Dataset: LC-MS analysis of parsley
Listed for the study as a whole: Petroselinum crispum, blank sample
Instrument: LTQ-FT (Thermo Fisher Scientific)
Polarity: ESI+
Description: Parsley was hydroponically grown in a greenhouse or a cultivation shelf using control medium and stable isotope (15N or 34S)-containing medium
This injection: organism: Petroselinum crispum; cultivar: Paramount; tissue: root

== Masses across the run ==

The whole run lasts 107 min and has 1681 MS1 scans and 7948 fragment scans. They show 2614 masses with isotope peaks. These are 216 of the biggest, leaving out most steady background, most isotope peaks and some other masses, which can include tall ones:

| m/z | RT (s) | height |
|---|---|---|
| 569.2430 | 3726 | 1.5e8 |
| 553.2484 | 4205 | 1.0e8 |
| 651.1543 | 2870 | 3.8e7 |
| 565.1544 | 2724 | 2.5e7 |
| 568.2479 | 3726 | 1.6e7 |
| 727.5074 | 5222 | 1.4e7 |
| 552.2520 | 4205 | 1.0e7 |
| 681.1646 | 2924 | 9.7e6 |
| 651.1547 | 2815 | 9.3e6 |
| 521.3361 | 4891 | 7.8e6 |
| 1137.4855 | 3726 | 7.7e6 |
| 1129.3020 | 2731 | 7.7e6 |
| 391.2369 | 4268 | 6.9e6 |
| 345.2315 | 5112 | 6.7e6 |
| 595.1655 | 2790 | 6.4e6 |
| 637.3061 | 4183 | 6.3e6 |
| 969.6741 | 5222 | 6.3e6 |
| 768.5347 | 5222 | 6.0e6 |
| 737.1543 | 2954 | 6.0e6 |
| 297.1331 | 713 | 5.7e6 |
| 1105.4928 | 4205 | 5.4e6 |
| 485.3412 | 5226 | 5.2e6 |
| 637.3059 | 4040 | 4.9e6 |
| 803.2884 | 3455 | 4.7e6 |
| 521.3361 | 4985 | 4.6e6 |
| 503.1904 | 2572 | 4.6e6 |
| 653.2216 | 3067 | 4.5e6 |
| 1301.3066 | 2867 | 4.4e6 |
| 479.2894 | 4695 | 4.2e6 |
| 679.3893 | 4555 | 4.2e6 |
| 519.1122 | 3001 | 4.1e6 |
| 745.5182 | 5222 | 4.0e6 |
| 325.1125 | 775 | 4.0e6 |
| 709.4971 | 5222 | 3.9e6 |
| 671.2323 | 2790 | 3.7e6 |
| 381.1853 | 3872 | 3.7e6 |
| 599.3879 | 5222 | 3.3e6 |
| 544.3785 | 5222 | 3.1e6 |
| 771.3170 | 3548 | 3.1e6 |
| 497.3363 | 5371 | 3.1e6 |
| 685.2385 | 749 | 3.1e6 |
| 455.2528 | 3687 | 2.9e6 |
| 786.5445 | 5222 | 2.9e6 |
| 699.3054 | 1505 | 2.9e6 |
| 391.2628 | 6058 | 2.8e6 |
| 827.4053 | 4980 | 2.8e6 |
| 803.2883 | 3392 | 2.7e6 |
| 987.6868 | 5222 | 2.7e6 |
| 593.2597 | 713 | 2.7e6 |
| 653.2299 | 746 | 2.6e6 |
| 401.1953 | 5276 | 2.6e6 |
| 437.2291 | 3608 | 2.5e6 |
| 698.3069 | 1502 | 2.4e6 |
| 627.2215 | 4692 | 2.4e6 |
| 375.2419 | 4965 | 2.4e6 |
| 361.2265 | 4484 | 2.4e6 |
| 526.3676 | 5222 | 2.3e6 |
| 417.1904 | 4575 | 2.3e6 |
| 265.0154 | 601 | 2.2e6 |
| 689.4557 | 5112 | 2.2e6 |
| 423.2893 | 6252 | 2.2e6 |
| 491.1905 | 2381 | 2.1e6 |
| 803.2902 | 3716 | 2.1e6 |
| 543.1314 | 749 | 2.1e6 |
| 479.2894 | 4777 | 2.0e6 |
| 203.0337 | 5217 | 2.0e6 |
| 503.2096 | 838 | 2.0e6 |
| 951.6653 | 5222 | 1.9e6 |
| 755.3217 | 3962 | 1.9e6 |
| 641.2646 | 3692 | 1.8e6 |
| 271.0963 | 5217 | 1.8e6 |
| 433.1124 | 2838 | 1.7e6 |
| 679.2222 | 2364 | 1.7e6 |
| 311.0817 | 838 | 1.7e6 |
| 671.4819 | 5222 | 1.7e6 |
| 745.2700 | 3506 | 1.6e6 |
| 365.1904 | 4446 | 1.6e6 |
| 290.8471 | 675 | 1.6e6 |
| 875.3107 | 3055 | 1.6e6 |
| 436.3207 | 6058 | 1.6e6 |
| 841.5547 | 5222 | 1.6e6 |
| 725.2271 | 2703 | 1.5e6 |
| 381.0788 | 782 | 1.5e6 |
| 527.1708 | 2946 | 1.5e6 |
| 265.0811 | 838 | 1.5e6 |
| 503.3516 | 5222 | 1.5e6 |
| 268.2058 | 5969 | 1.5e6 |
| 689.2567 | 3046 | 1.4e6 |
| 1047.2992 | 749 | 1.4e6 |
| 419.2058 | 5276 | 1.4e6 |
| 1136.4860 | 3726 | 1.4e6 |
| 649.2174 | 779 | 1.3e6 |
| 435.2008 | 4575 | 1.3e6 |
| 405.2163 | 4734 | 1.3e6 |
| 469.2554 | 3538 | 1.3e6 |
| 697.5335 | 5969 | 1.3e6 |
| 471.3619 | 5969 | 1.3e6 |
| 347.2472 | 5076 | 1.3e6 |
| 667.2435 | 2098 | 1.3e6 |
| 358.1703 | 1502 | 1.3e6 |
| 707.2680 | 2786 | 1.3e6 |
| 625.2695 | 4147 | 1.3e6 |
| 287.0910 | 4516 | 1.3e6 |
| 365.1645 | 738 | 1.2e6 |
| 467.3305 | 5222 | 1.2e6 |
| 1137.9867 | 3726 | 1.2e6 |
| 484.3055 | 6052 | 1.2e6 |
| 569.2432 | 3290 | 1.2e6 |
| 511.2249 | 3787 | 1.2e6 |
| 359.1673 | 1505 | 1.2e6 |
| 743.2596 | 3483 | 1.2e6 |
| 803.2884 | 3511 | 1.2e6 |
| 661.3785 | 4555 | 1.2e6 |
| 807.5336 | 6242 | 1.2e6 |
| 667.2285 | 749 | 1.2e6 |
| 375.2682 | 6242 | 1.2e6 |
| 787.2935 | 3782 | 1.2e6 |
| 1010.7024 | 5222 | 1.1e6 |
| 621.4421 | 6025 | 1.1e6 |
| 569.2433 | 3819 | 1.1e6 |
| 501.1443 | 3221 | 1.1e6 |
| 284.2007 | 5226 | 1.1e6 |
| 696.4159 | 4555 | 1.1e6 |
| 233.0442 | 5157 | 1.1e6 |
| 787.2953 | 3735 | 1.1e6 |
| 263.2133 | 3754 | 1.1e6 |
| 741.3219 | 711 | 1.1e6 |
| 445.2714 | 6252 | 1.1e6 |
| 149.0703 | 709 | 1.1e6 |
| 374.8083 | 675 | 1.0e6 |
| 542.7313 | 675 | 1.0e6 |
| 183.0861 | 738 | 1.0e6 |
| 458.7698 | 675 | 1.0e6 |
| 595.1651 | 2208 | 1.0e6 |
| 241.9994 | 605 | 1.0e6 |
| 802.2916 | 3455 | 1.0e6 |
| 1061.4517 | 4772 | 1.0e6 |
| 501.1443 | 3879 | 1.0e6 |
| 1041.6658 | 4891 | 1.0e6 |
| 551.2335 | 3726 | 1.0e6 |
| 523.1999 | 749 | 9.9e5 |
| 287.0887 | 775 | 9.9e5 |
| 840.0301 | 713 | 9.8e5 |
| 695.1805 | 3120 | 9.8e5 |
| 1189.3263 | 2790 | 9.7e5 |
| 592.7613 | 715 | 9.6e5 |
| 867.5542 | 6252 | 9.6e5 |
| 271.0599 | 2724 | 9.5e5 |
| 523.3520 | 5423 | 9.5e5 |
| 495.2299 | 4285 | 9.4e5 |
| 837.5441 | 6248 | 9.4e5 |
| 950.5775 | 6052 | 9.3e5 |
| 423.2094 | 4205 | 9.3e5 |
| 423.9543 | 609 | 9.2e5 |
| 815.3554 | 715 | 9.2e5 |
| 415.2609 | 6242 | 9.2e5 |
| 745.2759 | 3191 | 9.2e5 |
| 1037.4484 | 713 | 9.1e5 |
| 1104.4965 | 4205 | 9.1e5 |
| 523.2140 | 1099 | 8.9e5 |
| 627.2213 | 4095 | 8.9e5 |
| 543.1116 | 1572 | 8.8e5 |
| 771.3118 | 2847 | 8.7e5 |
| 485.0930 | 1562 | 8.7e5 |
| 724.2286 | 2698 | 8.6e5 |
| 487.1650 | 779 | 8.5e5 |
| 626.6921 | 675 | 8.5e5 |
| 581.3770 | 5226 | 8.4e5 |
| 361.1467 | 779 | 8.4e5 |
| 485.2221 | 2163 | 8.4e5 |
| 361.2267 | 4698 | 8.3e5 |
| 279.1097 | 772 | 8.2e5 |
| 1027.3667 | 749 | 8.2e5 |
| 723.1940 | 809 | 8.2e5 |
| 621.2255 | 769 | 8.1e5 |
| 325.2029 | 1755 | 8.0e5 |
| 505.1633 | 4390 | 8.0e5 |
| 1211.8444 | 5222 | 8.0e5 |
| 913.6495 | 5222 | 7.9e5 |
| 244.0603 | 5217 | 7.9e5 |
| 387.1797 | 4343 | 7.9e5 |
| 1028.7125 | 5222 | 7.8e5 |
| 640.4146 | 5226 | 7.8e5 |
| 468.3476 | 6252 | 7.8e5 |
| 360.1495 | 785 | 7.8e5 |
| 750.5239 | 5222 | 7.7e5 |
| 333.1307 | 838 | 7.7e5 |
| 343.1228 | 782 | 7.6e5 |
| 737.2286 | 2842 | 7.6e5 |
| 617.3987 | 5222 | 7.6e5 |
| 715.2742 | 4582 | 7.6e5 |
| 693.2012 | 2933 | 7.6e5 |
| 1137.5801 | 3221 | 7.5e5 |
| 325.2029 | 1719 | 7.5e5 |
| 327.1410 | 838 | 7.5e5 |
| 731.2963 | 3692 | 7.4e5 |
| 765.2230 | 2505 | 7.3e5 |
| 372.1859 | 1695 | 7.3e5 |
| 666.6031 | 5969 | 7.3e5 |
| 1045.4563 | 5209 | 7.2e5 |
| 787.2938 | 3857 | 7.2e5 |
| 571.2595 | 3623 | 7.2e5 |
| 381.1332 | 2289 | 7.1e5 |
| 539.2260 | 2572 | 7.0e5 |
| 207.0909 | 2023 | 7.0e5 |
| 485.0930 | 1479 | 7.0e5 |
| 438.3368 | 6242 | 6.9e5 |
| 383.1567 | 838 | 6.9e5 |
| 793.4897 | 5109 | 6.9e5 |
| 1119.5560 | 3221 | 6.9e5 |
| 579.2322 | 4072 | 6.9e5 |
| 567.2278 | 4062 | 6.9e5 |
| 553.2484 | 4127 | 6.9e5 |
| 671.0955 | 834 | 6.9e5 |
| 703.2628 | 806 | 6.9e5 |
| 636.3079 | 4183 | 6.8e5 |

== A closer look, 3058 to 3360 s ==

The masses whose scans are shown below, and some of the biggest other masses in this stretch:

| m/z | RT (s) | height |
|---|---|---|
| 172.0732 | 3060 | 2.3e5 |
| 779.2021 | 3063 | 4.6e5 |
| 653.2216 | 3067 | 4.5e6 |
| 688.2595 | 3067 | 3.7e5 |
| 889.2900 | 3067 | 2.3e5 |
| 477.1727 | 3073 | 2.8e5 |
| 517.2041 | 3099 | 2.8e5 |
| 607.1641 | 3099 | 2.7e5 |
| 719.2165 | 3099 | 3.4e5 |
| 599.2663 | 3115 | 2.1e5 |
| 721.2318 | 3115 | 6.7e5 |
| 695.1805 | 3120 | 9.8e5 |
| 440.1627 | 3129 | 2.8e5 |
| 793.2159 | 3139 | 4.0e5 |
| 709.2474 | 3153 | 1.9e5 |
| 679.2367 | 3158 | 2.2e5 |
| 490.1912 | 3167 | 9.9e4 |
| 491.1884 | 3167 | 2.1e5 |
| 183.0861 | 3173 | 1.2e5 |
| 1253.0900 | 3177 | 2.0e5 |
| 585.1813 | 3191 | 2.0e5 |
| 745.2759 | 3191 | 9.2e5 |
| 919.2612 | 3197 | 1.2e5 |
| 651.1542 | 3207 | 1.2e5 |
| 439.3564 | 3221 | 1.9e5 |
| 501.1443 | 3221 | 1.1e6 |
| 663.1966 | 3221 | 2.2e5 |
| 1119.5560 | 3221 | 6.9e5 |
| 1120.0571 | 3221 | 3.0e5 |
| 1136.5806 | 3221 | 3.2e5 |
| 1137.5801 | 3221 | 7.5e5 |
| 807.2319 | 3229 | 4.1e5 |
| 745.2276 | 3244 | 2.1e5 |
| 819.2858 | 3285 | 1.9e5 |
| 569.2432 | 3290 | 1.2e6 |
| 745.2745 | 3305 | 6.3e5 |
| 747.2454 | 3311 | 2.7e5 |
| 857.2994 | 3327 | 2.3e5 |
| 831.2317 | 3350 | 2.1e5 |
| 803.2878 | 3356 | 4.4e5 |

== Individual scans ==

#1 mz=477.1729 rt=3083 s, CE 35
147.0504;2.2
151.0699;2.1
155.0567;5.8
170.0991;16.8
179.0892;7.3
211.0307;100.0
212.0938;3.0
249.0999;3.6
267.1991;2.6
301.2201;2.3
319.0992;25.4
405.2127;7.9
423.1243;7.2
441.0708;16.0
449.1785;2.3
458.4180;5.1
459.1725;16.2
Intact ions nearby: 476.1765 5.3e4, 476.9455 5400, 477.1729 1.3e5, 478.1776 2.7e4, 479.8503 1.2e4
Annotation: Unknown.

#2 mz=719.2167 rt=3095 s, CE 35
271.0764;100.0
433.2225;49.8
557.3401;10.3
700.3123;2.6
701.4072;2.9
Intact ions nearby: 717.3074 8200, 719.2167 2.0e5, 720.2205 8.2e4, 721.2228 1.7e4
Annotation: Candidate ion formulas, none certain: C34H39O17+ 0.76; C32H40NaO17+ 0.11. Top candidate: [M+H]+ of C34H38O17. Under C34H39O17+: assigned ions: 433.2225 C24H33O7+, 271.0764 C19H11O2+.

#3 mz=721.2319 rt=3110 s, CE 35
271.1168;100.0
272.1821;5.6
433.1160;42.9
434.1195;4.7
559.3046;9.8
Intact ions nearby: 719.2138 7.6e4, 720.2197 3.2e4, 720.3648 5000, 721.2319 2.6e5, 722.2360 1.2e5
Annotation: Best ion formula, uncertain: C32H42NaO17+. Confidence 0.65.
Annotated peaks: 433.1160 C12H26NaO15+ | 271.1168 C13H19O6+

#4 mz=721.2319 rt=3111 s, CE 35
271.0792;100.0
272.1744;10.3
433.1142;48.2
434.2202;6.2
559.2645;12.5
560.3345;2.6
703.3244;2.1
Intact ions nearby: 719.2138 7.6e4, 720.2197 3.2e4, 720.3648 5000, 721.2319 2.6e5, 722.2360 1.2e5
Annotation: Best ion formula, uncertain: C34H41O17+. A better scan would help confirm this.

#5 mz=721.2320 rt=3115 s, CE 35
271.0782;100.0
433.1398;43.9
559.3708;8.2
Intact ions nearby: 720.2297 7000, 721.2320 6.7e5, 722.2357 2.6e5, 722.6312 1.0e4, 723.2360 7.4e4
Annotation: Best ion formula, uncertain: C34H41O17+. A better scan would help confirm this. Some main peaks are unassigned, so the spectrum may be mixed.

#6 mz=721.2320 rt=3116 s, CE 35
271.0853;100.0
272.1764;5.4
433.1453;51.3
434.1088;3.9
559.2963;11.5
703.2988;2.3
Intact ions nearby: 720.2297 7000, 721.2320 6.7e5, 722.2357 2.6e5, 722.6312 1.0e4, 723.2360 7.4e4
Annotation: Best ion formula, uncertain: C34H41O17+. A better scan would help confirm this. Some main peaks are unassigned, so the spectrum may be mixed.

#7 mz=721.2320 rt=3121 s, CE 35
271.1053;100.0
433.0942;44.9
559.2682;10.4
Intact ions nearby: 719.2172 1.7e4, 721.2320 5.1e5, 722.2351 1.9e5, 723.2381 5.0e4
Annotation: Best ion formula, uncertain: C34H41O17+. A better scan would help confirm this. Some main peaks are unassigned, so the spectrum may be mixed.

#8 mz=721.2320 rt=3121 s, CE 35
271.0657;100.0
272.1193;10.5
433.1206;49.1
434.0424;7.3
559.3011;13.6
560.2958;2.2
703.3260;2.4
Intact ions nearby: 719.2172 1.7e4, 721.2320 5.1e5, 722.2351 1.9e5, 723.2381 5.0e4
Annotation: Best ion formula, uncertain: C34H41O17+. A better scan would help confirm this. Confidence 0.71.
Annotated peaks: 433.1206 C14H25O15+ | 272.1193 C20H16O+• | 271.0657 C8H15O10+

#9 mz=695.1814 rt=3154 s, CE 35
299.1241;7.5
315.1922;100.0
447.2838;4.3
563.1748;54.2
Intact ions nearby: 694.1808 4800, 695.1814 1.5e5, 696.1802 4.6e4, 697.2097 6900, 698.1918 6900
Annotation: Candidate ion formulas, none certain: C23H41N2O18P2+ 0.37.

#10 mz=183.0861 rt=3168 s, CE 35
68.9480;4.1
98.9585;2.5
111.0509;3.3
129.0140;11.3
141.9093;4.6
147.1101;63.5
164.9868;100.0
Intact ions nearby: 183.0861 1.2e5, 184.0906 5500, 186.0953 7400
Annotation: Best ion formula, uncertain: C6H15O6+. Some main peaks are unassigned, so the spectrum may be mixed.

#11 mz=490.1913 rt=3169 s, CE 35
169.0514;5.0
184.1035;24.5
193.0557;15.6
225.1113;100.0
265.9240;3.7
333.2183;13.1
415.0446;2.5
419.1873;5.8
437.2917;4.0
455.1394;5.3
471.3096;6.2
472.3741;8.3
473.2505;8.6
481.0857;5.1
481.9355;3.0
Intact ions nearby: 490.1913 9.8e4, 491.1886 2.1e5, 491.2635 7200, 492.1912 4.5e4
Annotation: Best ion formula, uncertain: C21H32NO12+. Confidence 0.57.
Annotated peaks: 225.1113 C12H17O4+

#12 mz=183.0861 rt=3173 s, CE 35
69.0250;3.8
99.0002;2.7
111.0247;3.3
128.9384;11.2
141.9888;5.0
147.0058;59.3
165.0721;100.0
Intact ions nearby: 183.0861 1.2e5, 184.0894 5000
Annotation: Best ion formula, uncertain: C6H15O6+.

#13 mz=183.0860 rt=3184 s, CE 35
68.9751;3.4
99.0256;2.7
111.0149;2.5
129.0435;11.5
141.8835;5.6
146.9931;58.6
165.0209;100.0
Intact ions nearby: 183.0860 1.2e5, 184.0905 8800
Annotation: Best ion formula, uncertain: C6H15O6+. A better scan would help confirm this. Some main peaks are unassigned, so the spectrum may be mixed.

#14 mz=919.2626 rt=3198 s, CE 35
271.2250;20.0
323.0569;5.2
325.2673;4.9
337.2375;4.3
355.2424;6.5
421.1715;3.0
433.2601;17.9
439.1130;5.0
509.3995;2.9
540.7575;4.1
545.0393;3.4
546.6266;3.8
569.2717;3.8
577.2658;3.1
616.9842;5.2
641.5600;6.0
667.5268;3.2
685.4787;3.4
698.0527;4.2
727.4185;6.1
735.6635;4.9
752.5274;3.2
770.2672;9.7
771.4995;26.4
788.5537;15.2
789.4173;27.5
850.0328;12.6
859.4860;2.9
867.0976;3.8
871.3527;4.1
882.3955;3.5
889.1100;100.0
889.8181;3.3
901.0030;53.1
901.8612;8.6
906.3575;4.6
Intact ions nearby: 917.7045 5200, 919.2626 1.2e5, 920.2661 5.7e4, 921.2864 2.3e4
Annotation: Best ion formula, uncertain: C44H48NaO20+. Some main peaks are unassigned, so the spectrum may be mixed.

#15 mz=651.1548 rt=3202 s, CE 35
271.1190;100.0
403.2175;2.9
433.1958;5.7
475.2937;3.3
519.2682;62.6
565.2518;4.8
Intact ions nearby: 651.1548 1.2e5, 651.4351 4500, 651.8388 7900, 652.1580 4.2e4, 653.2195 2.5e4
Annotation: Ion formula C29H31O17+; adduct and structure open. A better scan would help confirm this.

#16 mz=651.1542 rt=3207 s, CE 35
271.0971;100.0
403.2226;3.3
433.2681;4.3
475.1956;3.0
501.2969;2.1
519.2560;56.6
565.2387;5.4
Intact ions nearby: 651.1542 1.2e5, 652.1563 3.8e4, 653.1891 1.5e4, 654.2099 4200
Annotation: Ion formula C29H31O17+; adduct and structure open. A better scan would help confirm this. Confidence 0.98.
Annotated peaks: 271.0971 C16H15O4+

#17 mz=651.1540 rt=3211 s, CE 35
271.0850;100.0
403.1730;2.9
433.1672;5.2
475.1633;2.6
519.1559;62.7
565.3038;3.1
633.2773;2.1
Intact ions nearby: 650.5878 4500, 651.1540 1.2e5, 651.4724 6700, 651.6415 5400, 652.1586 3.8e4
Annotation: Ion formula C29H31O17+; adduct and structure open. A better scan would help confirm this. Some main peaks are unassigned, so the spectrum may be mixed.

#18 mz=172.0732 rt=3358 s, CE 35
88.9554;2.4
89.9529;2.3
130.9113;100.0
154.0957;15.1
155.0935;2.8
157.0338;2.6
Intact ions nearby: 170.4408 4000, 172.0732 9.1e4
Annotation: Best ion formula, uncertain: C4H15NO4P+. Some main peaks are unassigned, so the spectrum may be mixed.

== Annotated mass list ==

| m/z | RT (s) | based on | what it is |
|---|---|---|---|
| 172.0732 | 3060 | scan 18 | tentatively C4H15NO4P+ (the spectrum may be mixed) |
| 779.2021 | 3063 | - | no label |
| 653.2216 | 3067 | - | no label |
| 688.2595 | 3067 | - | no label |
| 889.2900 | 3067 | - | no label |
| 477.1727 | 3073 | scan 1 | no label |
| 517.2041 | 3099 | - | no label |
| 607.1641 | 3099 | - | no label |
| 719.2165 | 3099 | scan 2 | no label |
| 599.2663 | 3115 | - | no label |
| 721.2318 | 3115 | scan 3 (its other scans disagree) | tentatively C32H42NaO17+ |
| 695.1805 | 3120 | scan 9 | no label |
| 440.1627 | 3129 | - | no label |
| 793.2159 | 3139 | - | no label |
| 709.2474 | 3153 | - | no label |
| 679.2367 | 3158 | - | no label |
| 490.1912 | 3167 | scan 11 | tentatively C21H32NO12+ |
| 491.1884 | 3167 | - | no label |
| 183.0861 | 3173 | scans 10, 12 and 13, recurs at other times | tentatively C6H15O6+ (the spectrum may be mixed) (perhaps background, or a peak's tail) |
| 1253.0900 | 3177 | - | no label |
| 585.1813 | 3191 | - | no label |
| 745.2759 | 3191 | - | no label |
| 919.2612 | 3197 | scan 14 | tentatively C44H48NaO20+ (the spectrum may be mixed) |
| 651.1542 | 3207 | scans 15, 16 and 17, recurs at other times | probably C29H31O17+ (perhaps background, or a peak's tail) |
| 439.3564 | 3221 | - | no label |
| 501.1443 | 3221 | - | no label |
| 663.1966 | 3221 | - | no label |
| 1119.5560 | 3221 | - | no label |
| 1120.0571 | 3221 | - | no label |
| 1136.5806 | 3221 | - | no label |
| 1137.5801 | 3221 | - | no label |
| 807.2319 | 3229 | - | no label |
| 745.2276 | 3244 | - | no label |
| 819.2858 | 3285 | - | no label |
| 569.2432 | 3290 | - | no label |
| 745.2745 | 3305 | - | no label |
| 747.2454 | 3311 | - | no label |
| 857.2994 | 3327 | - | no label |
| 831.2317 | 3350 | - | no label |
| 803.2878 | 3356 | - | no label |